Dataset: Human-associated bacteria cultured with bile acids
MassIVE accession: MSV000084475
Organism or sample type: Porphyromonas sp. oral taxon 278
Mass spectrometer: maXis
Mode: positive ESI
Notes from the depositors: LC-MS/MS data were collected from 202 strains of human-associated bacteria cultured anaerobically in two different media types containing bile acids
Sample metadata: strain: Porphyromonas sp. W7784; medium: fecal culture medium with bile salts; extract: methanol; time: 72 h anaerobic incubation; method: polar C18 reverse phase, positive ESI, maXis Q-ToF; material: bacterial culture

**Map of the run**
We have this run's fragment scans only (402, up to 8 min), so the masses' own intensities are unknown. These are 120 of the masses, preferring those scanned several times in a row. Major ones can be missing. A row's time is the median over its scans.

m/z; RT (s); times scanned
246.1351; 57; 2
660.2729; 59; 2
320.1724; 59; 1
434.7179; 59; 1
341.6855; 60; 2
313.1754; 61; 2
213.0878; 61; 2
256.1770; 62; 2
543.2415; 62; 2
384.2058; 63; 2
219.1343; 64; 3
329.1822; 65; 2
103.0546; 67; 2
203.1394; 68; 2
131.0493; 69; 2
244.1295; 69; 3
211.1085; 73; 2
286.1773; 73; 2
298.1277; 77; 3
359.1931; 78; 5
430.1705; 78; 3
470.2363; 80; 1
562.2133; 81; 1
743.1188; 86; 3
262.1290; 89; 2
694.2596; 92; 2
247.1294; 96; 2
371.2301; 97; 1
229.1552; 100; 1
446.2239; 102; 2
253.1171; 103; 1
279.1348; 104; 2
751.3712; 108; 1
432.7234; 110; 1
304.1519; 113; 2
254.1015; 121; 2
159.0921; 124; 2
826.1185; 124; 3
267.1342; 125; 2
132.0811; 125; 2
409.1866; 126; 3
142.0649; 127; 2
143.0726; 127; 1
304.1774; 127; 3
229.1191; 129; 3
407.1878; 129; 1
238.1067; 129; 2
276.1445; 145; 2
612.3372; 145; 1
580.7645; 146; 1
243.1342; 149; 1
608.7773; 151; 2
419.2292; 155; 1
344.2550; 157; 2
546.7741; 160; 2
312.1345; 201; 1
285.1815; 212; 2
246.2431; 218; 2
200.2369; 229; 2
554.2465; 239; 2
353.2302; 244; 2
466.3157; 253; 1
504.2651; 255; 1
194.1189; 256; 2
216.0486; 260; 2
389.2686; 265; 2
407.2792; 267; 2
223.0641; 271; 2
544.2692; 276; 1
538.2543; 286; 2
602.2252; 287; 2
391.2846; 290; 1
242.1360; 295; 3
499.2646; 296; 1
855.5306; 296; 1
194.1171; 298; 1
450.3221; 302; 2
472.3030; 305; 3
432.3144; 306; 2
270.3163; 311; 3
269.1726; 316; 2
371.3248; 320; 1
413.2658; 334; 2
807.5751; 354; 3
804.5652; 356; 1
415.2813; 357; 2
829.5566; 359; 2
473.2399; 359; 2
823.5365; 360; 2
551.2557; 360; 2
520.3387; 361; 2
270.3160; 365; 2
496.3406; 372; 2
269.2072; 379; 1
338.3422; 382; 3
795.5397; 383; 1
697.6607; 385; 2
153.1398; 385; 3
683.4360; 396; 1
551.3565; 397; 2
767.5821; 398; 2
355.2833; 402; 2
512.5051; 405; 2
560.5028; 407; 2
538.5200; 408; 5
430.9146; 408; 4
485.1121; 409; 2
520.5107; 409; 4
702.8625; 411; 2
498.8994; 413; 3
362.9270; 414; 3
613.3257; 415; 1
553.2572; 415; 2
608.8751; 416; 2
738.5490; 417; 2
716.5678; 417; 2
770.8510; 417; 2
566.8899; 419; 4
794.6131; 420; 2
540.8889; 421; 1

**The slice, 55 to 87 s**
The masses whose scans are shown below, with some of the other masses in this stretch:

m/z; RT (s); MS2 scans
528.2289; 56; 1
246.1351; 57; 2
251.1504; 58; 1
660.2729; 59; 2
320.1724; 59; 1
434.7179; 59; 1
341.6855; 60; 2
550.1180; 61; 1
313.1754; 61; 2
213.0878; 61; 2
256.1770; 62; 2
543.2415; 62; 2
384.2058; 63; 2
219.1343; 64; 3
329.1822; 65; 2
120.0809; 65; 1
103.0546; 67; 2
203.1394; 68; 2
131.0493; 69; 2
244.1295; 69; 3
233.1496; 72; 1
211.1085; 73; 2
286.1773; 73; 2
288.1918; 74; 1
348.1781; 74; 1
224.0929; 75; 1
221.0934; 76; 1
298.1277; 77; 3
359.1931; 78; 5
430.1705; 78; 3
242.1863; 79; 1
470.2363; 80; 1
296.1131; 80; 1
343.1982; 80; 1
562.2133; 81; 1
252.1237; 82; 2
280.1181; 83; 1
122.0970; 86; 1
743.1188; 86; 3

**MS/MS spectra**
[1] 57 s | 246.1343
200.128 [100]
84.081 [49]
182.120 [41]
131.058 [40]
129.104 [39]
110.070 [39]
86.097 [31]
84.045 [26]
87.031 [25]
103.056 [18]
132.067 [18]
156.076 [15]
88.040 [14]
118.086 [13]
Ion C11H20NO5+, likely [M+H]+ of C11H19NO5; structure open. (p = 0.71).
Peak assignments: 84.045: C4H6NO+; 84.081: C5H10N+; 86.097: C5H12N+; 88.040: C3H6NO2+; 118.086: C5H12NO2+; 200.128: C10H18NO3+ (loss of CH2O2)

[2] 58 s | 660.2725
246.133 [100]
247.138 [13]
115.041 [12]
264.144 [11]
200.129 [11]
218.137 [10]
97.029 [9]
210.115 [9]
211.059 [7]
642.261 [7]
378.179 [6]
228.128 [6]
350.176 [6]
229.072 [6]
Not annotated.

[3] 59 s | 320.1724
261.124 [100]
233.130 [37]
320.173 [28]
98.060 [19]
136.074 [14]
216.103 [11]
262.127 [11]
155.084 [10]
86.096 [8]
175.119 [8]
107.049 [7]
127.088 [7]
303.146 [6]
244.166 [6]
[M+H]+ of C15H21N5O3; a weak lead is N=C(N)NCCCC1NC(=O)C(Cc2ccc(O)cc2)NC1=O or something close to it. (p = 0.64).
Peak assignments: 86.096: C5H12N+; 98.060: C5H8NO+; 107.049: C7H7O+; 136.074: C6H8N4+•; 175.119: C6H15N4O2+; 216.103: C13H14NO2+; 261.124: C14H17N2O3+ (loss of CH5N3); 303.146: C15H19N4O3+ (loss of NH3); 320.173: C15H22N5O3+ precursor

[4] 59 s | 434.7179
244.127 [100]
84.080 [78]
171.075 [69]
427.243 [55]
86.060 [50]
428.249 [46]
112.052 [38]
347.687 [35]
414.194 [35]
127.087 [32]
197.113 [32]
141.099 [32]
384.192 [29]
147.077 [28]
Low-mass fragments fit 127.087 C6H11N2O+, 86.060 C4H8NO+.

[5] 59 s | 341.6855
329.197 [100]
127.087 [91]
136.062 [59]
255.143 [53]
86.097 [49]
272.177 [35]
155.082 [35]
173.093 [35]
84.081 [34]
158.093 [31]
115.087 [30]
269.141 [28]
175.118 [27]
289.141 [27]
Low-mass fragments fit 127.087 C6H11N2O+, 115.087 C5H11N2O+, 86.097 C5H12N+, 84.081 C5H10N+. Commonly read as 86.097 (leucine or isoleucine immonium), 84.081 (lysine or pipecolate immonium), though other structures fit.

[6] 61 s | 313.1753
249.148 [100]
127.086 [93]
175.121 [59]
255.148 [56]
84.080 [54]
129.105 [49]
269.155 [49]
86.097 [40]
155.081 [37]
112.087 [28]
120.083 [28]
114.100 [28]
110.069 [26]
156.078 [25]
Low-mass fragments fit 86.097 C5H12N+, 84.080 C5H10N+. Commonly read as 86.097 (leucine or isoleucine immonium), 84.080 (lysine or pipecolate immonium), though other structures fit. Formula candidates: C15H25N2O5+ 0.18.

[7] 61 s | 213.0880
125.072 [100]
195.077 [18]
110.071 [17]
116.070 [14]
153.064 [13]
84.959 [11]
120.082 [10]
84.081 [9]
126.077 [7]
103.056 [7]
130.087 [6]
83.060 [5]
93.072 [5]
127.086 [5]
Ion C9H13N2O4+, likely [M+H]+ of C9H12N2O4; structure open. (p = 0.87). Likely class: Carboxylic acids and derivatives. A better scan would help confirm this.
Peak assignments: 83.060: C4H7N2+; 84.081: C5H10N+; 116.070: C5H10NO2+ (loss of C4H3NO2); 120.082: C8H10N+ (loss of CH3NO4); 125.072: C6H9N2O+ (loss of C3H4O3); 127.086: C6H11N2O+ (loss of C3H2O3); 195.077: C9H11N2O3+ (loss of H2O)
Structure candidates for C9H12N2O4 [M+H]+, most likely first: O=C(O)CC1NC(=O)C2CCCN2C1=O (0.43); not listed (0.57)

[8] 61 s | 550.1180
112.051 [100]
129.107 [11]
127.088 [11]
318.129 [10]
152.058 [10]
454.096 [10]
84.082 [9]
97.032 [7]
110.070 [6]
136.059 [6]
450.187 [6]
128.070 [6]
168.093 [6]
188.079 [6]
Best ion formula, uncertain: C18H25N5O13P+. (p = 0.59).
Peak assignments: 112.051: C4H6N3O+; 127.088: C6H11N2O+; 128.070: C6H10NO2+; 188.079: C3H15N3O4P+; 318.129: C12H20N3O7+; 454.096: C13H21N5O11P+ (loss of C5H4O2)
Structure candidates for C18H24N5O13P [M+H]+, most likely first: Nc1ccn(C2OC(CO)C(OP(=O)(O)OCC3OC(n4ccc(=O)[nH]c4=O)C(O)C3O)C2O)c(=O)n1 (0.34); Nc1ccn(C2OC(COP(=O)(O)OC3C(CO)OC(n4ccc(=O)[nH]c4=O)C3O)C(O)C2O)c(=O)n1 (0.12); not listed (0.54)

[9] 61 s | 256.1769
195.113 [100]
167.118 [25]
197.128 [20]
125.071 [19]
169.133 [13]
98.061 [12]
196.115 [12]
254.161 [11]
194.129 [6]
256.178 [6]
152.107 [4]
Best ion formula, uncertain: C11H22N5O2+. (p = 0.67). Likely class: Carboxylic acids and derivatives.
Peak assignments: 98.061: C5H8NO+; 125.071: C6H9N2O+; 152.107: C9H14NO+; 167.118: C9H15N2O+ (loss of C2H7N3O); 169.133: C9H17N2O+ (loss of C2H5N3O); 194.129: C10H16N3O+ (loss of CH6N2O); 195.113: C10H15N2O2+ (loss of CH7N3); 197.128: C10H17N2O2+ (loss of CH5N3); 256.178: C11H22N5O2+ precursor
Structure candidates for C11H21N5O2 [M+H]+, most likely first: CC(C)C1NC(=O)C(CCCNC(=N)N)NC1=O (in silico) (0.16); not listed (0.84)

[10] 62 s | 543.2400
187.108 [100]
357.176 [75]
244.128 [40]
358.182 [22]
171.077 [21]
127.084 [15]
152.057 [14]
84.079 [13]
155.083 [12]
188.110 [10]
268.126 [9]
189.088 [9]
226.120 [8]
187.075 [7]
Ion C22H35N6O10+, likely [M+H]+ of C22H34N6O10; structure open. A better scan would help confirm this. (p = 0.83).
Peak assignments: 152.057: C5H6N5O+; 171.077: C7H11N2O3+; 187.075: C12H11O2+; 187.108: C8H15N2O3+; 244.128: C8H16N6O3+•

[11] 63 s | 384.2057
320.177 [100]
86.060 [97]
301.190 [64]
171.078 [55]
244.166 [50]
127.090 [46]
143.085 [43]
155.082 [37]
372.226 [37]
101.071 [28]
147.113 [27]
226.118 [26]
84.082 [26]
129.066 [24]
Low-mass fragments fit 143.085 C11H11+, 101.071 C4H9N2O+, 86.060 C4H8NO+, 84.082 C5H10N+. Commonly read as 84.082 (lysine or pipecolate immonium), though other structures fit.

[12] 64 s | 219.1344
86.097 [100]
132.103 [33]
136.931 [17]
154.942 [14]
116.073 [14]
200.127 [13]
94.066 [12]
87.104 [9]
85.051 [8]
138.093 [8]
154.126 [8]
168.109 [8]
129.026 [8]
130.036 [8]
Best ion formula, uncertain: C9H19N2O4+. (p = 0.64). Likely class: Carboxylic acids and derivatives.
Peak assignments: 86.097: C5H12N+; 94.066: C6H8N+; 132.103: C6H14NO2+ (loss of C3H5NO2)

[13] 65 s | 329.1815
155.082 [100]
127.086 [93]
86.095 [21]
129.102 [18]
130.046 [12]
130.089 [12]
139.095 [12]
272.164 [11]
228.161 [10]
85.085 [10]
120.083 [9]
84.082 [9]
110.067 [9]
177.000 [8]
Best ion formula, uncertain: C14H25N4O5+. A better scan would help confirm this.

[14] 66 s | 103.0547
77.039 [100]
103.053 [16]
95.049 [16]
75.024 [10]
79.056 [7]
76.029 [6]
The ion is C8H7+. (p = 0.99).
Peak assignments: 77.039: C6H5+ (loss of C2H2); 103.053: C8H7+ precursor

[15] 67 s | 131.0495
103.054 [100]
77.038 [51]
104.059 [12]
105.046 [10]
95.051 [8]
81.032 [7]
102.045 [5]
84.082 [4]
The ion is C9H7O+. A better scan would help confirm this. (p = 0.98).
Peak assignments: 77.038: C6H5+ (loss of C3H2O); 103.054: C8H7+ (loss of CO)

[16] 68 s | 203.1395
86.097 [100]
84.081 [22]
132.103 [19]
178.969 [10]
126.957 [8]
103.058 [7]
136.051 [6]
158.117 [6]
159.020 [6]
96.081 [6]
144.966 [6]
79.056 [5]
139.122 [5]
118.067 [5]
Ion C9H19N2O3+, likely [M+H]+ of C9H18N2O3; structure open. (p = 0.90). Likely class: Carboxylic acids and derivatives.
Peak assignments: 84.081: C5H10N+; 86.097: C5H12N+; 96.081: C6H10N+; 132.103: C6H14NO2+ (loss of C3H5NO); 139.122: C8H15N2+ (loss of CH2O2 + H2O); 158.117: C8H16NO2+ (loss of CH3NO)
Structure candidates for C9H18N2O3 [M+H]+, most likely first: Ala-Ile, CCC(C)C(NC(=O)C(C)N)C(=O)O (0.08); Ala-Leu, CC(C)CC(NC(=O)C(C)N)C(=O)O (0.03); Leu-ala, CC(C)CC(N)C(=O)NC(C)C(=O)O (0.03); not listed (0.86)

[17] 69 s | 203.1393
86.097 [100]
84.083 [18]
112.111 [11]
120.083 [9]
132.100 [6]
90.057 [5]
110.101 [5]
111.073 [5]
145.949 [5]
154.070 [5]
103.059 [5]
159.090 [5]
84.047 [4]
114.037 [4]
Ion C9H19N2O3+, likely [M+H]+ of C9H18N2O3; structure open. (p = 0.81). Likely class: Carboxylic acids and derivatives.
Peak assignments: 86.097: C5H12N+; 112.111: C7H14N+ (loss of C2H5NO3)
Structure candidates for C9H18N2O3 [M+H]+, most likely first: Leu-ala, CC(C)CC(N)C(=O)NC(C)C(=O)O (0.05); Ala-Leu, CC(C)CC(NC(=O)C(C)N)C(=O)O (0.05); not listed (0.90)

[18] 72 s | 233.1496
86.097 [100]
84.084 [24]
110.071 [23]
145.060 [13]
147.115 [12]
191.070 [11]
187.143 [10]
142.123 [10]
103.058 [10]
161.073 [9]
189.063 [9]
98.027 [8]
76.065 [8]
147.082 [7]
Best ion formula, uncertain: C10H21N2O4+. (p = 0.80). Likely class: Carboxylic acids and derivatives.
Peak assignments: 86.097: C5H12N+; 142.123: C8H16NO+ (loss of C2H5NO3); 187.143: C9H19N2O2+ (loss of CH2O2)

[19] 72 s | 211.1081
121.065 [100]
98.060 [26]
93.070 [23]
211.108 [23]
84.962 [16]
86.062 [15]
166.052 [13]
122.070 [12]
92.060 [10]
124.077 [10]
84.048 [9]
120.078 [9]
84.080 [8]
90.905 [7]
Ion C10H15N2O3+, likely [M+H]+ of C10H14N2O3; structure open. (p = 0.80).
Peak assignments: 84.080: C5H10N+; 93.070: C7H9+; 98.060: C5H8NO+; 121.065: C8H9O+ (loss of C2H6N2O2); 124.077: C7H10NO+ (loss of C3H5NO2); 211.108: C10H15N2O3+ precursor

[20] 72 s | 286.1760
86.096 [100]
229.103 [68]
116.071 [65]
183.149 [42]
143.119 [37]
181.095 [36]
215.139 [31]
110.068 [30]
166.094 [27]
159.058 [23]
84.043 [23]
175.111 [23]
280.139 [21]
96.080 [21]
The ion is C13H24N3O4+. A better scan would help confirm this.

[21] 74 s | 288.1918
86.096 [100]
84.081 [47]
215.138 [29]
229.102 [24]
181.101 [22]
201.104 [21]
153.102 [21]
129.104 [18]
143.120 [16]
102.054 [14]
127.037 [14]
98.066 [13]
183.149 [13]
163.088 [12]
Ion C13H26N3O4+, likely [M+H]+ of C13H25N3O4; structure open. (p = 0.72).
Peak assignments: 84.081: C5H10N+; 86.096: C5H12N+; 102.054: C4H8NO2+; 127.037: C4H5N3O2+•; 153.102: C8H13N2O+; 183.149: C10H19N2O+; 215.138: C10H19N2O3+ (loss of C3H7NO)
Structure candidates for C13H25N3O4 [M+H]+, most likely first: Gly-Ile-Val, CCC(C)C(NC(=O)CN)C(=O)NC(C(=O)O)C(C)C (0.10); Leu-Gly-Val, CC(C)CC(N)C(=O)NCC(=O)NC(C(=O)O)C(C)C (0.08); Gly-Leu-Val, CC(C)CC(NC(=O)CN)C(=O)NC(C(=O)O)C(C)C (0.06); Ile-Gly-Val, CCC(C)C(N)C(=O)NCC(=O)NC(C(=O)O)C(C)C (0.06); not listed (0.70)

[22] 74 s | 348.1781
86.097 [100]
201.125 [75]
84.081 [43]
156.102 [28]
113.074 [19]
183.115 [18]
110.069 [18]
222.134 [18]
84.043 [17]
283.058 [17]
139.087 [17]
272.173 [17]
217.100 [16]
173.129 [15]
Low-mass fragments fit 156.102 C8H14NO2+, 86.097 C5H12N+, 84.081 C5H10N+. Commonly read as 86.097 (leucine or isoleucine immonium), 84.081 (lysine or pipecolate immonium), though other structures fit.

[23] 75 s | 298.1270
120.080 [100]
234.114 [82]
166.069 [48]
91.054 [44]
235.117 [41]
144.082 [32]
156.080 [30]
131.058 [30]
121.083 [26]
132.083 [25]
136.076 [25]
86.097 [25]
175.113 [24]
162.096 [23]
The ion is C14H20NO6+. A better scan would help confirm this.

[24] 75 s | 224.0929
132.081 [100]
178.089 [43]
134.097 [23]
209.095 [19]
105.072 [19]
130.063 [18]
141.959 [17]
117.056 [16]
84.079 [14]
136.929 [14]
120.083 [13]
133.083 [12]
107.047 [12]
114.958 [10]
The ion is C11H14NO4+. A better scan would help confirm this.

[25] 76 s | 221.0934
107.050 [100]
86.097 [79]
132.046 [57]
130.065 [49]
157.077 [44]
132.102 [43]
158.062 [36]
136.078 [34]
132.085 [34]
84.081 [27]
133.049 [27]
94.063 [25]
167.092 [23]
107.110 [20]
The ion is C11H13N2O3+. A better scan would help confirm this.

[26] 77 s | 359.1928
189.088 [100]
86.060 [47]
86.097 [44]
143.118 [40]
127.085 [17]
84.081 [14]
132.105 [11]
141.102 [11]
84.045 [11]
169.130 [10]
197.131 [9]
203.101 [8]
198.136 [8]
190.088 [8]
Ion C15H27N4O6+, likely [M+H]+ of C15H26N4O6; structure open. (p = 0.90). Likely class: Carboxylic acids and derivatives. A better scan would help confirm this.
Peak assignments: 84.045: C4H6NO+; 84.081: C5H10N+; 86.060: C4H8NO+; 86.097: C5H12N+; 141.102: C7H13N2O+; 143.118: C7H15N2O+; 189.088: C7H13N2O4+
Structure candidates for C15H26N4O6 [M+H]+, most likely first: CC(C)CC(NC(=O)CN)C(=O)N1CC(O)CC1C(=O)NCC(=O)O (in silico) (0.08); CCC(C)C(NC(=O)CN)C(=O)N1CC(O)CC1C(=O)NCC(=O)O (in silico) (0.03); not listed (0.89)

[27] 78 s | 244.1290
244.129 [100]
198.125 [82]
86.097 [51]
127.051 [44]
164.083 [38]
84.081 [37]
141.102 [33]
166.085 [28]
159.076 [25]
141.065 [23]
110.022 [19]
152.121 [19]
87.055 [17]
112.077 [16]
Best ion formula, uncertain: C10H18N3O4+. A better scan would help confirm this. (p = 0.78).
Peak assignments: 84.081: C5H10N+; 86.097: C5H12N+; 87.055: C3H7N2O+; 141.102: C7H13N2O+; 159.076: C6H11N2O3+ (loss of C4H7NO); 166.085: C9H12NO2+ (loss of CH6N2O2); 198.125: C9H16N3O2+ (loss of CH2O2); 244.129: C10H18N3O4+ precursor

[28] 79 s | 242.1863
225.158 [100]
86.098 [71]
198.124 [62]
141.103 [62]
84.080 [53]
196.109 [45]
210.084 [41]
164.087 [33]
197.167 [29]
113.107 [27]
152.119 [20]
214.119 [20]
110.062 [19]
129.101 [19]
Best ion formula, uncertain: C12H24N3O2+.

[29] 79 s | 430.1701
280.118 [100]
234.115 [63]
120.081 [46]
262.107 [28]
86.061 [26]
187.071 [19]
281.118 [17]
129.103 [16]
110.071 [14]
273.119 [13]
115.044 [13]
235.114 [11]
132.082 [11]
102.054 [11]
The ion is C19H28NO10+. A better scan would help confirm this.

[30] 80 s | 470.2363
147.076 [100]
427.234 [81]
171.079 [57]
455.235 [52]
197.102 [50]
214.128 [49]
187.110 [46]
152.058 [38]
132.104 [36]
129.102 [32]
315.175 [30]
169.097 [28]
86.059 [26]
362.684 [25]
Low-mass fragments fit 147.076 C5H11N2O3+, 129.102 C6H13N2O+, 86.059 C4H8NO+.

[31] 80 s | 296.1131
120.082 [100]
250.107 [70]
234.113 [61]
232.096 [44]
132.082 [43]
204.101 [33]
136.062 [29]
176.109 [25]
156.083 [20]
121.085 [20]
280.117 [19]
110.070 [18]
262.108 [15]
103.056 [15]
Ion C14H18NO6+, likely [M+H]+ of C14H17NO6; structure open. (p = 0.86).
Peak assignments: 120.082: C8H10N+; 132.082: C9H10N+; 232.096: C13H14NO3+ (loss of CH2O2 + H2O); 234.113: C13H16NO3+ (loss of CH2O3); 250.107: C13H16NO4+ (loss of CH2O2)
Structure candidates for C14H17NO6 [M+H]+, most likely first: 2-[[(1R)-1-carboxy-2-phenylethyl]amino]pentanedioic acid, O=C(O)CCC(NC(Cc1ccccc1)C(=O)O)C(=O)O (0.19); not listed (0.81)

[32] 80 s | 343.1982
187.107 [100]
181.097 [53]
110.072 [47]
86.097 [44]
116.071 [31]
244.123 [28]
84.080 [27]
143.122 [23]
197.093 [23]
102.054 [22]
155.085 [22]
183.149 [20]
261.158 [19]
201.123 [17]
Best ion formula, uncertain: C15H27N4O5+. A better scan would help confirm this. (p = 0.74).
Peak assignments: 84.080: C5H10N+; 86.097: C5H12N+; 102.054: C4H8NO2+; 110.072: C5H8N3+; 116.071: C5H10NO2+; 155.085: C12H11+; 181.097: C9H13N2O2+; 183.149: C10H19N2O+; 187.107: C8H15N2O3+; 201.123: C9H17N2O3+
Structure candidates for C15H26N4O5 [M+H]+, most likely first: Leu-Asn-Pro, CC(C)CC(N)C(=O)NC(CC(N)=O)C(=O)N1CCCC1C(=O)O (0.09); Ile-Asn-Pro, CCC(C)C(N)C(=O)NC(CC(N)=O)C(=O)N1CCCC1C(=O)O (0.03); not listed (0.88)

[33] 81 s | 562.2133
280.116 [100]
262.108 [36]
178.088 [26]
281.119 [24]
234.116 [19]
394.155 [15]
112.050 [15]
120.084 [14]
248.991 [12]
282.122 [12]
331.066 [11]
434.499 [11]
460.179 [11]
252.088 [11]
Best ion formula, uncertain: C24H36NO14+. A better scan would help confirm this. (p = 0.72).
Peak assignments: 262.108: C14H16NO4+; 331.066: C13H15O10+; 394.155: C12H28NO13+; 460.179: C20H30NO11+

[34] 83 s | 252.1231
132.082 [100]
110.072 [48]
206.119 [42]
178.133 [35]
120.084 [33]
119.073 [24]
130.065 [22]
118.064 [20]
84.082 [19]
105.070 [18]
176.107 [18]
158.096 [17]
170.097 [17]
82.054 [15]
Ion C13H18NO4+, likely [M+H]+ of C13H17NO4; structure open.

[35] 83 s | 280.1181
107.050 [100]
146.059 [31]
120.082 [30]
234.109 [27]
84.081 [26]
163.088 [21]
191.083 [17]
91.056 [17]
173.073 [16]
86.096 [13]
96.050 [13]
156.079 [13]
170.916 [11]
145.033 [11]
Best ion formula, uncertain: C14H18NO5+.

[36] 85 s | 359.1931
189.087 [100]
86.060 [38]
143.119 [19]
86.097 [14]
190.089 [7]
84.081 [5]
Ion C15H27N4O6+, likely [M+H]+ of C15H26N4O6; structure open. (p = 0.97).
Peak assignments: 84.081: C5H10N+; 86.060: C4H8NO+; 189.087: C7H13N2O4+
Structure candidates for C15H26N4O6 [M+H]+, most likely first: CC(C)CC(NC(=O)CN)C(=O)N1CC(O)CC1C(=O)NCC(=O)O (in silico) (0.10); CCC(C)C(NC(=O)CN)C(=O)N1CC(O)CC1C(=O)NCC(=O)O (in silico) (0.04); not listed (0.86)

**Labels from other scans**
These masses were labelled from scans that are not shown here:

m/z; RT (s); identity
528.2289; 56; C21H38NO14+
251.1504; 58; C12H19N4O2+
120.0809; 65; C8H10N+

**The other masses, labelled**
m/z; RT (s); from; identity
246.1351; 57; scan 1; probably C11H19NO5 [M+H]+
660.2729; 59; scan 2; unassigned
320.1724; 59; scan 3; tentatively N=C(N)NCCCC1NC(=O)C(Cc2ccc(O)cc2)NC1=O or an isomer, C15H21N5O3 [M+H]+
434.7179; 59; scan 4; unassigned
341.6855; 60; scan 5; unassigned
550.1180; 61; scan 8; tentatively C18H25N5O13P+
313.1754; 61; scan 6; unassigned
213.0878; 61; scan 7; probably C9H12N2O4 [M+H]+
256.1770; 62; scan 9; tentatively C11H22N5O2+
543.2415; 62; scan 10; probably C22H34N6O10 [M+H]+
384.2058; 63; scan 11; unassigned
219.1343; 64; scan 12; tentatively C9H19N2O4+
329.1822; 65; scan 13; tentatively C14H25N4O5+
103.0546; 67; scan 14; C8H7+
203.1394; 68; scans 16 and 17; probably C9H18N2O3 [M+H]+
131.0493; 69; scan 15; probably C9H7O+
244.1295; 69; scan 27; tentatively C10H18N3O4+
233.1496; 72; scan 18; tentatively C10H21N2O4+
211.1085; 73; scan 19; probably C10H14N2O3 [M+H]+
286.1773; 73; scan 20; probably C13H24N3O4+
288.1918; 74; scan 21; probably C13H25N3O4 [M+H]+
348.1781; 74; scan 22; unassigned
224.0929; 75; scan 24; probably C11H14NO4+
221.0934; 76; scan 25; probably C11H13N2O3+
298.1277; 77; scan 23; probably C14H20NO6+
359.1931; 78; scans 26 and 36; probably C15H26N4O6 [M+H]+
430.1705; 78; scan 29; probably C19H28NO10+
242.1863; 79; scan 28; tentatively C12H24N3O2+
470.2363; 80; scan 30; unassigned
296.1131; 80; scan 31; probably C14H17NO6 [M+H]+
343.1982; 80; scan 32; tentatively C15H27N4O5+
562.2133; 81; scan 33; tentatively C24H36NO14+
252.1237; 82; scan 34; probably C13H17NO4 [M+H]+
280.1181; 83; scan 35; tentatively C14H18NO5+
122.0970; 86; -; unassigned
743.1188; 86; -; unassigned